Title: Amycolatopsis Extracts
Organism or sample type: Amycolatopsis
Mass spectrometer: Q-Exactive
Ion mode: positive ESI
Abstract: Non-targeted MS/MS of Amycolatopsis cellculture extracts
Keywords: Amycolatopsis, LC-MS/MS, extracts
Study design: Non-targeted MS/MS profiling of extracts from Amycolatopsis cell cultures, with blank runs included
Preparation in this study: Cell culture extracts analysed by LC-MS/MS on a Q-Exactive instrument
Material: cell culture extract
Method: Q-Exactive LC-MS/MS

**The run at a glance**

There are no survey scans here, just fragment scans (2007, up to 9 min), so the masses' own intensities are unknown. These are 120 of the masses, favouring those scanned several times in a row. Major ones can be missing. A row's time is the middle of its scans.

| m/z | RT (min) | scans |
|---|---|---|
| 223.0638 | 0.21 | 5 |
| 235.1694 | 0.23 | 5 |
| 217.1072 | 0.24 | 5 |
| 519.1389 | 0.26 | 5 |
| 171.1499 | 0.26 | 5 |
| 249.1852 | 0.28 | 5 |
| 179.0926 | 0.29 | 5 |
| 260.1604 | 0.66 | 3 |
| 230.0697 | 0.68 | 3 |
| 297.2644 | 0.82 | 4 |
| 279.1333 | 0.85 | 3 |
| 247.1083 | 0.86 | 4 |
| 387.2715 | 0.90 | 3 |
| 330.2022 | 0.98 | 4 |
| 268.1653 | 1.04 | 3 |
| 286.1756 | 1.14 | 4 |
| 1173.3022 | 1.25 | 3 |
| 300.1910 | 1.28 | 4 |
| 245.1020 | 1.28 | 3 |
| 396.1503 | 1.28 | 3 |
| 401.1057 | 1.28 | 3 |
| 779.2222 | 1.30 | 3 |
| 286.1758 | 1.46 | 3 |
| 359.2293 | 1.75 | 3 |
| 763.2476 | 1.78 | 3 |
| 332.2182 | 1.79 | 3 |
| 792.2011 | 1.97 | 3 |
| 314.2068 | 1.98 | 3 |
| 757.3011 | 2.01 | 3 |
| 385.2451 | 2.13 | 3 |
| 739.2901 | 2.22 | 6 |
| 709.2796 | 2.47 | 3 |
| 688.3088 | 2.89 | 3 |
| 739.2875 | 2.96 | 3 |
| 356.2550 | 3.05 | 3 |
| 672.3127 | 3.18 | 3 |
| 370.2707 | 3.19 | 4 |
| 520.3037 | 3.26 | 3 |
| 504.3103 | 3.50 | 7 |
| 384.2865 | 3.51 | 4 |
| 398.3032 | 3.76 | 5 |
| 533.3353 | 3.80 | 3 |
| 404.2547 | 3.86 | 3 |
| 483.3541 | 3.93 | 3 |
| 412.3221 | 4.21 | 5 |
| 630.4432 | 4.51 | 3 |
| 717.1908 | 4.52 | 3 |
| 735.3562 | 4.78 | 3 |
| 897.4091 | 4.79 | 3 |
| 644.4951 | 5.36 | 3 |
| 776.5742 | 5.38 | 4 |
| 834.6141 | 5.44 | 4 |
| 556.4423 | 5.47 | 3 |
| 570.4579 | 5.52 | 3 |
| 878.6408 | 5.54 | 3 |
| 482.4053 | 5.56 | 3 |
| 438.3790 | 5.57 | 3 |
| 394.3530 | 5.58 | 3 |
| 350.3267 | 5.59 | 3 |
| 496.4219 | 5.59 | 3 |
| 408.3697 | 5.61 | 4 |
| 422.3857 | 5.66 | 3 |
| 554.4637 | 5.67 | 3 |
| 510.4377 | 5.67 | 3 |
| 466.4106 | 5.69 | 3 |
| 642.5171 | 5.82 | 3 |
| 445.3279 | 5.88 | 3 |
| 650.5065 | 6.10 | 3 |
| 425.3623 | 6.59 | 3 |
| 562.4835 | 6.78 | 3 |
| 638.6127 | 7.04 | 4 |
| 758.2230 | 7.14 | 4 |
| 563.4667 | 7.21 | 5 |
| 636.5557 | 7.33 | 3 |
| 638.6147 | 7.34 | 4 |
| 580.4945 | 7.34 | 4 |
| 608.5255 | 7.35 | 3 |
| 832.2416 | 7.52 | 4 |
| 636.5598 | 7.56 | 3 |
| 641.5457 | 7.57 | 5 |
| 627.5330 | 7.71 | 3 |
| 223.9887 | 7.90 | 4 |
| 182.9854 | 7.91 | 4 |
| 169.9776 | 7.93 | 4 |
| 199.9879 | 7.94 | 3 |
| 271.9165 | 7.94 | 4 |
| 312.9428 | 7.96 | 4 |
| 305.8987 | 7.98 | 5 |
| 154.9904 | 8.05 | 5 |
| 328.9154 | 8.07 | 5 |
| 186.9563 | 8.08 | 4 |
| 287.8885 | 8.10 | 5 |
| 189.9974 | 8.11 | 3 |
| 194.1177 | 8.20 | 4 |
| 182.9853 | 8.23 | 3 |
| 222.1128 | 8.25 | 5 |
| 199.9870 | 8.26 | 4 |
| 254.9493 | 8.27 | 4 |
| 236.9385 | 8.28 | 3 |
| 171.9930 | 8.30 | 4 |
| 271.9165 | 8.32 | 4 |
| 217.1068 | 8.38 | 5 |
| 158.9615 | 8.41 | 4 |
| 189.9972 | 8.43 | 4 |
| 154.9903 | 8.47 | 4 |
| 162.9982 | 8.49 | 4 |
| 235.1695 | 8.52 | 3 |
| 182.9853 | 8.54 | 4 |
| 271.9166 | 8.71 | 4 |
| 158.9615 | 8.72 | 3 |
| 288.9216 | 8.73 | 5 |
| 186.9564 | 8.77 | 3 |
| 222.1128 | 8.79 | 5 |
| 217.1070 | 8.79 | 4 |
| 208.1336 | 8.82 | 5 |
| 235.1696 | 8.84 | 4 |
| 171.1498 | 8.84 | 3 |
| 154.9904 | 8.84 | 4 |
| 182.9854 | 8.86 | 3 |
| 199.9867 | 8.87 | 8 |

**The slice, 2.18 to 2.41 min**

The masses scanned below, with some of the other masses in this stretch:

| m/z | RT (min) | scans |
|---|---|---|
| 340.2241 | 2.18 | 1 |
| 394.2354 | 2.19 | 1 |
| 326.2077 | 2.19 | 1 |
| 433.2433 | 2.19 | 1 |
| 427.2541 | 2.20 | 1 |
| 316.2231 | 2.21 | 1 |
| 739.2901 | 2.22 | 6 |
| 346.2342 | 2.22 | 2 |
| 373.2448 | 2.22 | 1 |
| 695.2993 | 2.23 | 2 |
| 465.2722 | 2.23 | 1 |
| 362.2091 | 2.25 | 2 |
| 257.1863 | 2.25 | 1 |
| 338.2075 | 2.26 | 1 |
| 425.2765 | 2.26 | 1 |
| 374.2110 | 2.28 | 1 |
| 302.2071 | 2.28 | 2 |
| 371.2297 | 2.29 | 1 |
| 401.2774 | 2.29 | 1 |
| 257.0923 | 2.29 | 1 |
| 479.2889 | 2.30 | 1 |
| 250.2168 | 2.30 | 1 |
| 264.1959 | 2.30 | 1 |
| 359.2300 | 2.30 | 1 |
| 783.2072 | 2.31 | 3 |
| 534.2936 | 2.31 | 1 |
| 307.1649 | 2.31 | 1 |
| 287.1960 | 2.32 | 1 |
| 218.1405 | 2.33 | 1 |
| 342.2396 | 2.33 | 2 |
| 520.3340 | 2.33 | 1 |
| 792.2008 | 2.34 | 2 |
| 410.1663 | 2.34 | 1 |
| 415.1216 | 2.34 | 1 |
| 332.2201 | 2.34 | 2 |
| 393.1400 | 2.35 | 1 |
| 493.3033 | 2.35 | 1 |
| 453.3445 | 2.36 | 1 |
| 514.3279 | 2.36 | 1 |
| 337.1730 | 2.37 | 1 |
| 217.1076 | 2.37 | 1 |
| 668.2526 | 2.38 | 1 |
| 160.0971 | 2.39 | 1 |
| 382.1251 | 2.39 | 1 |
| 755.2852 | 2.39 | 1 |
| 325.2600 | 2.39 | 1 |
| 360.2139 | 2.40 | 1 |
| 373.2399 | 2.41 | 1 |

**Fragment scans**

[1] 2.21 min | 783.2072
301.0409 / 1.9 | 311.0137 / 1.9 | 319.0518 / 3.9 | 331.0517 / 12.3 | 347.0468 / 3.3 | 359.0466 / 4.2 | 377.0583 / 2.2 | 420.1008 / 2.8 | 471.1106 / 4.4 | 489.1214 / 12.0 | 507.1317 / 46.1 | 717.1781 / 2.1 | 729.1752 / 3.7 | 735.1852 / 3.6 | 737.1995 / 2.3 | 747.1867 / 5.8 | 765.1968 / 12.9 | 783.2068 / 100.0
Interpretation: Mass differences fit H2O to 765.1968, 2 H2O to 747.1867.

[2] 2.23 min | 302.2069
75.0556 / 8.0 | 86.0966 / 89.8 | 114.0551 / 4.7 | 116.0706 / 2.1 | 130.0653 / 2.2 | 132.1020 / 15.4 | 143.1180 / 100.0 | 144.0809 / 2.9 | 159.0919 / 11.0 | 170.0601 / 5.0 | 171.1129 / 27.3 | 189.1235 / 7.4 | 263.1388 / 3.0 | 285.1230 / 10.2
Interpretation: C14H28N3O4+; most likely C14H27N3O4 as [M+H]+. No structure assigned.
Chance of each structure for C14H27N3O4 [M+H]+:
CC(C)CC(N)C(=O)NCC(=O)NC(CC(C)C)C(=O)O: 0.13
Leu-Gly-Ile, CCC(C)C(NC(=O)CNC(=O)C(N)CC(C)C)C(=O)O: 0.08
Ile-Gly-Leu, CCC(C)C(N)C(=O)NCC(=O)NC(CC(C)C)C(=O)O: 0.07
Ile-Gly-Ile, CCC(C)C(N)C(=O)NCC(=O)NC(C(=O)O)C(C)CC: 0.05
something else: 0.67
Peak formulas, by exact mass:
75.0556: C2H7N2O+
86.0966: C5H12N+
114.0551: C5H8NO2+
132.1020: C6H14NO2+
143.1180: C7H15N2O+
159.0919: C10H11N2+
171.1129: C8H15N2O2+
189.1235: C8H17N2O3+

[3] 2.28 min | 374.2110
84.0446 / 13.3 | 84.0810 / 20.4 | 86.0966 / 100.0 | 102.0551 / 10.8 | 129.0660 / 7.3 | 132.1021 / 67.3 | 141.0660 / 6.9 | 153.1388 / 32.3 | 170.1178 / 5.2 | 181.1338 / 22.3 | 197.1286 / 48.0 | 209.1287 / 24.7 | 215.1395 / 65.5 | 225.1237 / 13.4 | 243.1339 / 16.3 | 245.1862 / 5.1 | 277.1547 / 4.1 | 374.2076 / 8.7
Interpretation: Best ion formula, uncertain: C17H32N3O4S+. This ion alone may not settle the call.
Peak formulas, by exact mass:
84.0446: C4H6NO+
84.0810: C5H10N+
86.0966: C5H12N+
102.0551: C4H8NO2+
129.0660: C5H9N2O2+
132.1021: C6H14NO2+
141.0660: C6H9N2O2+
153.1388: C9H17N2+
170.1178: C9H16NO2+
181.1338: C10H17N2O+
197.1286: C10H17N2O2+
209.1287: C11H17N2O2+
215.1395: C10H19N2O3+
225.1237: C11H17N2O3+
243.1339: C11H19N2O4+
245.1862: C12H25N2O3+
277.1547: C15H21N2O3+
374.2076: C17H32N3O4S+ (precursor)

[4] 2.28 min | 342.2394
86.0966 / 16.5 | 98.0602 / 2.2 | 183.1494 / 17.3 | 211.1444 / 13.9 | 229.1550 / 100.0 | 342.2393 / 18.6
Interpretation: [M+H]+ of diprotin A (C17H31N3O4); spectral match. CCC(C)C(N)C(=O)N1CCCC1C(=O)NC(C(=O)O)C(C)CC Regioisomers cannot be ruled out by MS2.
Peak formulas, by exact mass:
86.0966: C5H12N+
98.0602: C5H8NO+
183.1494: C10H19N2O+
211.1444: C11H19N2O2+
229.1550: C11H21N2O3+
342.2393: C17H32N3O4+ (precursor)

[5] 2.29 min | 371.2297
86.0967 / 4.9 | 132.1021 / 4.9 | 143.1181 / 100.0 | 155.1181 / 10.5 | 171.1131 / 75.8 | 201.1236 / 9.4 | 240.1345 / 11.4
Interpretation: Best ion formula, uncertain: C17H31N4O5+.
Peak formulas, by exact mass:
86.0967: C5H12N+
132.1021: C6H14NO2+
143.1181: C7H15N2O+
155.1181: C8H15N2O+
171.1131: C8H15N2O2+
201.1236: C9H17N2O3+
240.1345: C11H18N3O3+

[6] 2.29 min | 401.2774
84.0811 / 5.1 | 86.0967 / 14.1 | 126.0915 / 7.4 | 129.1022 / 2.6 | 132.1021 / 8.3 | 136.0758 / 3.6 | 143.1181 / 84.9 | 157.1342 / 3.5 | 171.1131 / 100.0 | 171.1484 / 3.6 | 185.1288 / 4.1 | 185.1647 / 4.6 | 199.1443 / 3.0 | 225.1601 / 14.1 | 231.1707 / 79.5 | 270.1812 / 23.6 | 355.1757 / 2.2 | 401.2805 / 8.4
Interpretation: C19H37N4O5+; most likely C19H36N4O5 as [M+H]+. No structure assigned.
Peak formulas, by exact mass:
84.0811: C5H10N+
86.0967: C5H12N+
126.0915: C7H12NO+
132.1021: C6H14NO2+
143.1181: C7H15N2O+
171.1131: C8H15N2O2+
185.1288: C9H17N2O2+
185.1647: C10H21N2O+
225.1601: C12H21N2O2+
231.1707: C11H23N2O3+
270.1812: C13H24N3O3+
401.2805: C19H37N4O5+ (precursor)

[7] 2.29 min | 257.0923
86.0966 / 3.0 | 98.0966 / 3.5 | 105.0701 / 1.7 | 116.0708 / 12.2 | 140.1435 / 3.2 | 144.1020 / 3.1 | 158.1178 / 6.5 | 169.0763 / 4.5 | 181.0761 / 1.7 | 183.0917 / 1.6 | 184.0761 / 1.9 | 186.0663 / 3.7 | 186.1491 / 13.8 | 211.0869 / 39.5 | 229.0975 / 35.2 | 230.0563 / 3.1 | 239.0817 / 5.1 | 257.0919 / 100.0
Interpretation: C14H13N2O3+; most likely C14H12N2O3 as [M+H]+. No structure assigned.
Peak formulas, by exact mass:
105.0701: C8H9+
169.0763: C11H9N2+
181.0761: C12H9N2+
183.0917: C12H11N2+
184.0761: C12H10NO+
211.0869: C13H11N2O+
229.0975: C13H13N2O2+
239.0817: C14H11N2O2+
257.0919: C14H13N2O3+ (precursor)

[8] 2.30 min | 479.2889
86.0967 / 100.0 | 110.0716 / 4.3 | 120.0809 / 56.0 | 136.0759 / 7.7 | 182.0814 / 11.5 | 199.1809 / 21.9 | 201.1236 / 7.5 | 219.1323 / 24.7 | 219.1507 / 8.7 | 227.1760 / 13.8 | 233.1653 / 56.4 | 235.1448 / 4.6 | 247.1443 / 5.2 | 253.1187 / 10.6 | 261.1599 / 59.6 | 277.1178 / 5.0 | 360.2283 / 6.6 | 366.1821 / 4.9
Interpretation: C24H39N4O6+; most likely C24H38N4O6 as [M+H]+. No structure assigned.
Peak formulas, by exact mass:
86.0967: C5H12N+
110.0716: C5H8N3+
120.0809: C8H10N+
136.0759: C8H10NO+
182.0814: C9H12NO3+
199.1809: C11H23N2O+
201.1236: C9H17N2O3+
227.1760: C12H23N2O2+
233.1653: C14H21N2O+
235.1448: C13H19N2O2+
247.1443: C14H19N2O2+
253.1187: C12H17N2O4+
261.1599: C15H21N2O2+
277.1178: C14H17N2O4+
360.2283: C20H30N3O3+
366.1821: C21H24N3O3+

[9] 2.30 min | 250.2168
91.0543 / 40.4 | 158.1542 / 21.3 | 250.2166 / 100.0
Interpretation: C16H28NO+; most likely C16H28NO as [M]+. No structure assigned.
Chance of each structure for C16H28NO [M]+:
C[N+](C)(CCCCCCCO)Cc1ccccc1 (in silico): 0.21
something else: 0.79
Peak formulas, by exact mass:
91.0543: C7H7+
158.1542: C9H20NO+
250.2166: C16H28NO+ (precursor)

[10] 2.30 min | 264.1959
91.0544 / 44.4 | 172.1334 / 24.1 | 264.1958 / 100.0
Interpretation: C16H26NO2+; most likely C16H25NO2 as [M+H]+. No structure assigned.
Chance of each structure for C16H25NO2 [M+H]+:
2-[1-benzyl-4-(2-hydroxyethyl)piperidin-4-yl]ethanol, OCCC1(CCO)CCN(Cc2ccccc2)CC1: 0.37
something else: 0.63
Peak formulas, by exact mass:
91.0544: C7H7+
172.1334: C9H18NO2+
264.1958: C16H26NO2+ (precursor)

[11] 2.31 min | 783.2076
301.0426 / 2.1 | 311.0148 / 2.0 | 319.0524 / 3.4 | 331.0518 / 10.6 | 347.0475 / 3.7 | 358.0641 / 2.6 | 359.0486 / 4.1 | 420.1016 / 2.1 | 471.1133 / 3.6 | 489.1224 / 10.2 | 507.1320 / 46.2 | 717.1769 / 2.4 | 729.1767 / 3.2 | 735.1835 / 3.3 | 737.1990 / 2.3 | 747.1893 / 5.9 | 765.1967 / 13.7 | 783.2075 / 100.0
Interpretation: Mass differences fit H2O to 765.1967, 2 H2O to 747.1893.

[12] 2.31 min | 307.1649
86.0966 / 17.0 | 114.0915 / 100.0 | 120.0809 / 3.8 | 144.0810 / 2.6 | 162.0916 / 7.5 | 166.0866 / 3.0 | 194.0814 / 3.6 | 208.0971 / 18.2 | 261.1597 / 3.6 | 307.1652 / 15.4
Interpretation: C16H23N2O4+; most likely C16H22N2O4 as [M+H]+. No structure assigned. Class: Carboxylic acids and derivatives.
Chance of each structure for C16H22N2O4 [M+H]+:
Acetyl-valyl-phenylalanine, CC(=O)NC(C(=O)NC(Cc1ccccc1)C(=O)O)C(C)C: 0.07
acetyl-phenylalanylvaline, CC(=O)NC(Cc1ccccc1)C(=O)NC(C(=O)O)C(C)C: 0.06
something else: 0.87
Peak formulas, by exact mass:
86.0966: C5H12N+
114.0915: C6H12NO+
162.0916: C10H12NO+
208.0971: C11H14NO3+
307.1652: C16H23N2O4+ (precursor)

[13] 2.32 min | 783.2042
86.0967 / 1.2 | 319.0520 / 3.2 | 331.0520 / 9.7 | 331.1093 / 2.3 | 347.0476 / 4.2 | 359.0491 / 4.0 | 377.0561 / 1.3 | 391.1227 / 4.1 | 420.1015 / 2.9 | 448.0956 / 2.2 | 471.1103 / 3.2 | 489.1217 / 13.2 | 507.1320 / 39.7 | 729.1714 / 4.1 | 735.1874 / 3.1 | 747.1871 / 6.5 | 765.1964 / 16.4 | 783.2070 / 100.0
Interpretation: Mass differences fit H2O to 765.1964, 3 H2O to 729.1714.

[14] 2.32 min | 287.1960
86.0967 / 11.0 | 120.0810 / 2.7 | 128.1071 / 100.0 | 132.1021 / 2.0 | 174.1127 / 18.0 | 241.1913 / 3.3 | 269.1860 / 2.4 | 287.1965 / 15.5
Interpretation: C14H27N2O4+; most likely C14H26N2O4 as [M+H]+. No structure assigned. Class: Carboxylic acids and derivatives.
Peak formulas, by exact mass:
86.0967: C5H12N+
128.1071: C7H14NO+
174.1127: C8H16NO3+
287.1965: C14H27N2O4+ (precursor)

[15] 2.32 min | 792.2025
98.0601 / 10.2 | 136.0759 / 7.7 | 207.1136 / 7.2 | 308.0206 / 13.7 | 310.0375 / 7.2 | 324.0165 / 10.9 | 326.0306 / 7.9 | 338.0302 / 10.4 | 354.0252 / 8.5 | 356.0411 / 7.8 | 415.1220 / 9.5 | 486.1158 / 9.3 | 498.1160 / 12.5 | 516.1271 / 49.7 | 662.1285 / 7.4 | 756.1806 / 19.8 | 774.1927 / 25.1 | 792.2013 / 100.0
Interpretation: Mass differences fit H2O to 774.1927, 2 H2O to 756.1806.

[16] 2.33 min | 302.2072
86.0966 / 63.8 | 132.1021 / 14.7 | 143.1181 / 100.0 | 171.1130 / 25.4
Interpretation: C14H28N3O4+; most likely C14H27N3O4 as [M+H]+. No structure assigned.
Chance of each structure for C14H27N3O4 [M+H]+:
Gly-Ile-Ile, CCC(C)C(NC(=O)C(NC(=O)CN)C(C)CC)C(=O)O: 0.17
Gly-Leu-Ile, CCC(C)C(NC(=O)C(CC(C)C)NC(=O)CN)C(=O)O: 0.05
Gly-Ile-Leu, CCC(C)C(NC(=O)CN)C(=O)NC(CC(C)C)C(=O)O: 0.04
something else: 0.74
Peak formulas, by exact mass:
86.0966: C5H12N+
132.1021: C6H14NO2+
143.1181: C7H15N2O+
171.1130: C8H15N2O2+

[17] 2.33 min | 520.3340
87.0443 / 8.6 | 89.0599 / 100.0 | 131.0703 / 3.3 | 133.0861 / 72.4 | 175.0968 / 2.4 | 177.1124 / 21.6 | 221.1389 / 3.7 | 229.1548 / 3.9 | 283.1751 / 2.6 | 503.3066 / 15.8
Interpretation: Putatively undecaethylene glycol (C22H46O12, [M+NH4]+): OCCOCCOCCOCCOCCOCCOCCOCCOCCOCCOCCO.
Peak formulas, by exact mass:
87.0443: C4H7O2+
89.0599: C4H9O2+
131.0703: C6H11O3+
133.0861: C6H13O3+
175.0968: C8H15O4+
177.1124: C8H17O4+
221.1389: C10H21O5+
503.3066: C22H47O12+

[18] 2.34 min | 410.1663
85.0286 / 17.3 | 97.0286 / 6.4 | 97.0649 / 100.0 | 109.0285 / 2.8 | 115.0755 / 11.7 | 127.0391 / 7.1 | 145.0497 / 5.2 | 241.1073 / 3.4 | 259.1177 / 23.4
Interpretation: Tentative formulas, best first: C16H28NO11+ 0.86. The first would be C16H24O11 as [M+NH4]+. If C16H28NO11+: assigned ions: 259.1177 C12H19O6+, 145.0497 C6H9O4+, 127.0391 C6H7O3+, 115.0755 C6H11O2+, 97.0649 C6H9O+, 97.0286 C5H5O2+, 85.0286 C4H5O2+.

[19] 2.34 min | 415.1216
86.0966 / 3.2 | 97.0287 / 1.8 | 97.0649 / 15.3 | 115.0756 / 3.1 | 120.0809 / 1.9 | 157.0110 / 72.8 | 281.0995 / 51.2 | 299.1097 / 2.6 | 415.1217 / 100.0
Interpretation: Not annotated.

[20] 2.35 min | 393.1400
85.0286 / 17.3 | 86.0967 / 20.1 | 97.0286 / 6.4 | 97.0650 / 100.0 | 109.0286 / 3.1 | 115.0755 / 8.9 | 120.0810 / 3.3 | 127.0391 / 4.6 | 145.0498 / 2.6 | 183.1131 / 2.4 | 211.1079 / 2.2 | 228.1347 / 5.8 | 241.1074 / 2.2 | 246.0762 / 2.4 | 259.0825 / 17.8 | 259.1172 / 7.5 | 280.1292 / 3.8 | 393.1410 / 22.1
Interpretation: Tentative formulas, best first: C17H21N4O7+ 0.49. Small ions: 86.0967 C5H12N+, 85.0286 C4H5O2+. Commonly read as 86.0967 (leucine or isoleucine immonium), though other structures fit.

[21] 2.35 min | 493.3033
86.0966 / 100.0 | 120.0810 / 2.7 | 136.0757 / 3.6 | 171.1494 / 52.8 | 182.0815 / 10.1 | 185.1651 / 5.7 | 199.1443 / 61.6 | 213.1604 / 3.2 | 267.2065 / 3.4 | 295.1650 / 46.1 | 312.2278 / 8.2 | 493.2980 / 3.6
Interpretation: C25H41N4O6+; most likely C25H40N4O6 as [M+H]+. No structure assigned.
Chance of each structure for C25H40N4O6 [M+H]+:
CCC(C)C(NC(=O)C(NC(=O)C(N)C(C)C)C(C)C)C(=O)NC(Cc1ccc(O)cc1)C(=O)O (in silico): 0.13
CC(C)CC(NC(=O)C(NC(=O)C(N)C(C)C)C(C)C)C(=O)NC(Cc1ccc(O)cc1)C(=O)O (in silico): 0.04
something else: 0.83
Peak formulas, by exact mass:
86.0966: C5H12N+
171.1494: C9H19N2O+
182.0815: C9H12NO3+
185.1651: C10H21N2O+
199.1443: C10H19N2O2+
295.1650: C15H23N2O4+
312.2278: C16H30N3O3+
493.2980: C25H41N4O6+ (precursor)

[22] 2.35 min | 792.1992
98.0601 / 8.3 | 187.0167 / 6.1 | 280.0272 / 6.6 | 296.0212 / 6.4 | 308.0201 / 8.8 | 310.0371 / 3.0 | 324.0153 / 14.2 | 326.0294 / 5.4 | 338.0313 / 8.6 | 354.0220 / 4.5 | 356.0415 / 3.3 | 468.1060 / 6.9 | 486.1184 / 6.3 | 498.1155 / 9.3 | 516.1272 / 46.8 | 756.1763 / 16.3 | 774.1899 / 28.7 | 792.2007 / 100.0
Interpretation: Mass differences fit H2O to 774.1899, 2 H2O to 756.1763.

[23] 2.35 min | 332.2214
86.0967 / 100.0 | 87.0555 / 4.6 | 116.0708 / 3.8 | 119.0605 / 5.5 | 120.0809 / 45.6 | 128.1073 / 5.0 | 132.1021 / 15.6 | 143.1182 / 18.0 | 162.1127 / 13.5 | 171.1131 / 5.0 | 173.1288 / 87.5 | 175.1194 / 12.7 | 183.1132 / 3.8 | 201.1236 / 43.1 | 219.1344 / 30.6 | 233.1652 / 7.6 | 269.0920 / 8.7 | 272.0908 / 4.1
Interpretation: Best ion formula, uncertain: C20H30NO3+. This spectrum alone may not be enough to confirm it.
Peak formulas, by exact mass:
86.0967: C5H12N+
120.0809: C8H10N+
128.1073: C7H14NO+
132.1021: C6H14NO2+
162.1127: C7H16NO3+

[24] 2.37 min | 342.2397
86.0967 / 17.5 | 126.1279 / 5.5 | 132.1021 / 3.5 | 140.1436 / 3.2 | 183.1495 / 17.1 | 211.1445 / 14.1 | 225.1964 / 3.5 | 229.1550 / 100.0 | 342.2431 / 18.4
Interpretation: [M+H]+ of diprotin A (C17H31N3O4); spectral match. CCC(C)C(N)C(=O)N1CCCC1C(=O)NC(C(=O)O)C(C)CC No standard was run, so an isomer is possible.
Peak formulas, by exact mass:
86.0967: C5H12N+
132.1021: C6H14NO2+
183.1495: C10H19N2O+
211.1445: C11H19N2O2+
229.1550: C11H21N2O3+
342.2431: C17H32N3O4+ (precursor)

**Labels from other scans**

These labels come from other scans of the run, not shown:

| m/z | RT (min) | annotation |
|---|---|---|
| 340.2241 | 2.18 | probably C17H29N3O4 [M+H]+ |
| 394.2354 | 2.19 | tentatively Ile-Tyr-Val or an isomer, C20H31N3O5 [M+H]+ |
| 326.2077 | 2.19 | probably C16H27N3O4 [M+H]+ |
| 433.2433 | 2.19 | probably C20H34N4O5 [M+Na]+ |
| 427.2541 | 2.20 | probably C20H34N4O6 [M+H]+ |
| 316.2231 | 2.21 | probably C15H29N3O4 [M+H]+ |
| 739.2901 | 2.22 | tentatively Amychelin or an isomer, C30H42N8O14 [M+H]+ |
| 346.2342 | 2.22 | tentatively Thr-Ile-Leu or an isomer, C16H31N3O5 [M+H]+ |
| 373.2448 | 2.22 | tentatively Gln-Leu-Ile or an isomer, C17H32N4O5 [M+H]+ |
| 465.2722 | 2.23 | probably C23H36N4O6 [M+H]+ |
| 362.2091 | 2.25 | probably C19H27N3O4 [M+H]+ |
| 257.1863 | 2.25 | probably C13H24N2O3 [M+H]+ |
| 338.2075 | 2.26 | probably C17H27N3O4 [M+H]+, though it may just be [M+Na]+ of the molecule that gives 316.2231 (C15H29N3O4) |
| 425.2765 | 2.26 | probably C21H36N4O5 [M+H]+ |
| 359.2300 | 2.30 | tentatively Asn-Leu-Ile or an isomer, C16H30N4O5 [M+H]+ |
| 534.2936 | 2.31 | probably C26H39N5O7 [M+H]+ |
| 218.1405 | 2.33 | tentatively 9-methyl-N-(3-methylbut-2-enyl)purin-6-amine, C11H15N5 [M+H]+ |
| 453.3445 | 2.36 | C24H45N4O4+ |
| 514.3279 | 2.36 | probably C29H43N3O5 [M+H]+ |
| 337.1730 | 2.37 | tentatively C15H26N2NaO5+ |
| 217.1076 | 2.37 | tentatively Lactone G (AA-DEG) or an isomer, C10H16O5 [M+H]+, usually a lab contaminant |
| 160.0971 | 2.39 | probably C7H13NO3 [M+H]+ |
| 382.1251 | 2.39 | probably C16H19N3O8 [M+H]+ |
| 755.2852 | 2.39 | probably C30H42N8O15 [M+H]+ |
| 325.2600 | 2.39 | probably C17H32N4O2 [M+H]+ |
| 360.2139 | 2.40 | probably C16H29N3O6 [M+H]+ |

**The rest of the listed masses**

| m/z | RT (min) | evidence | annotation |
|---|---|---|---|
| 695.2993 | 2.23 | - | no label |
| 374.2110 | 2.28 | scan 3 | tentatively C17H32N3O4S+ |
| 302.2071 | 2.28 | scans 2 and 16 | probably C14H27N3O4 [M+H]+ |
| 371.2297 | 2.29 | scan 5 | tentatively C17H31N4O5+ |
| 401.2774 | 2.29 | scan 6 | probably C19H36N4O5 [M+H]+ |
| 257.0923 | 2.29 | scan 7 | probably C14H12N2O3 [M+H]+ |
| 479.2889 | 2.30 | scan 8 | probably C24H38N4O6 [M+H]+ |
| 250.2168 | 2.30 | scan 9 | probably C16H28NO [M]+ |
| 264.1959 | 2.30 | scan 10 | probably C16H25NO2 [M+H]+ |
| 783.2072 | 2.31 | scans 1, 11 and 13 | no label |
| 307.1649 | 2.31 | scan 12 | probably C16H22N2O4 [M+H]+ |
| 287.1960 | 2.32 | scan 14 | probably C14H26N2O4 [M+H]+ |
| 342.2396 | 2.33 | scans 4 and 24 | putatively diprotin A or an isomer, C17H31N3O4 [M+H]+ |
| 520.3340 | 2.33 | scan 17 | putatively undecaethylene glycol, C22H46O12 [M+NH4]+, usually a lab contaminant |
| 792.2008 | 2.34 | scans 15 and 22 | no label |
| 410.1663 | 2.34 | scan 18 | no label |
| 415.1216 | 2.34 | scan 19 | no label |
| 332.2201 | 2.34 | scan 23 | tentatively C20H30NO3+ |
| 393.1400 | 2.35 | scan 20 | no label |
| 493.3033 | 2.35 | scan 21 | probably C25H40N4O6 [M+H]+ |
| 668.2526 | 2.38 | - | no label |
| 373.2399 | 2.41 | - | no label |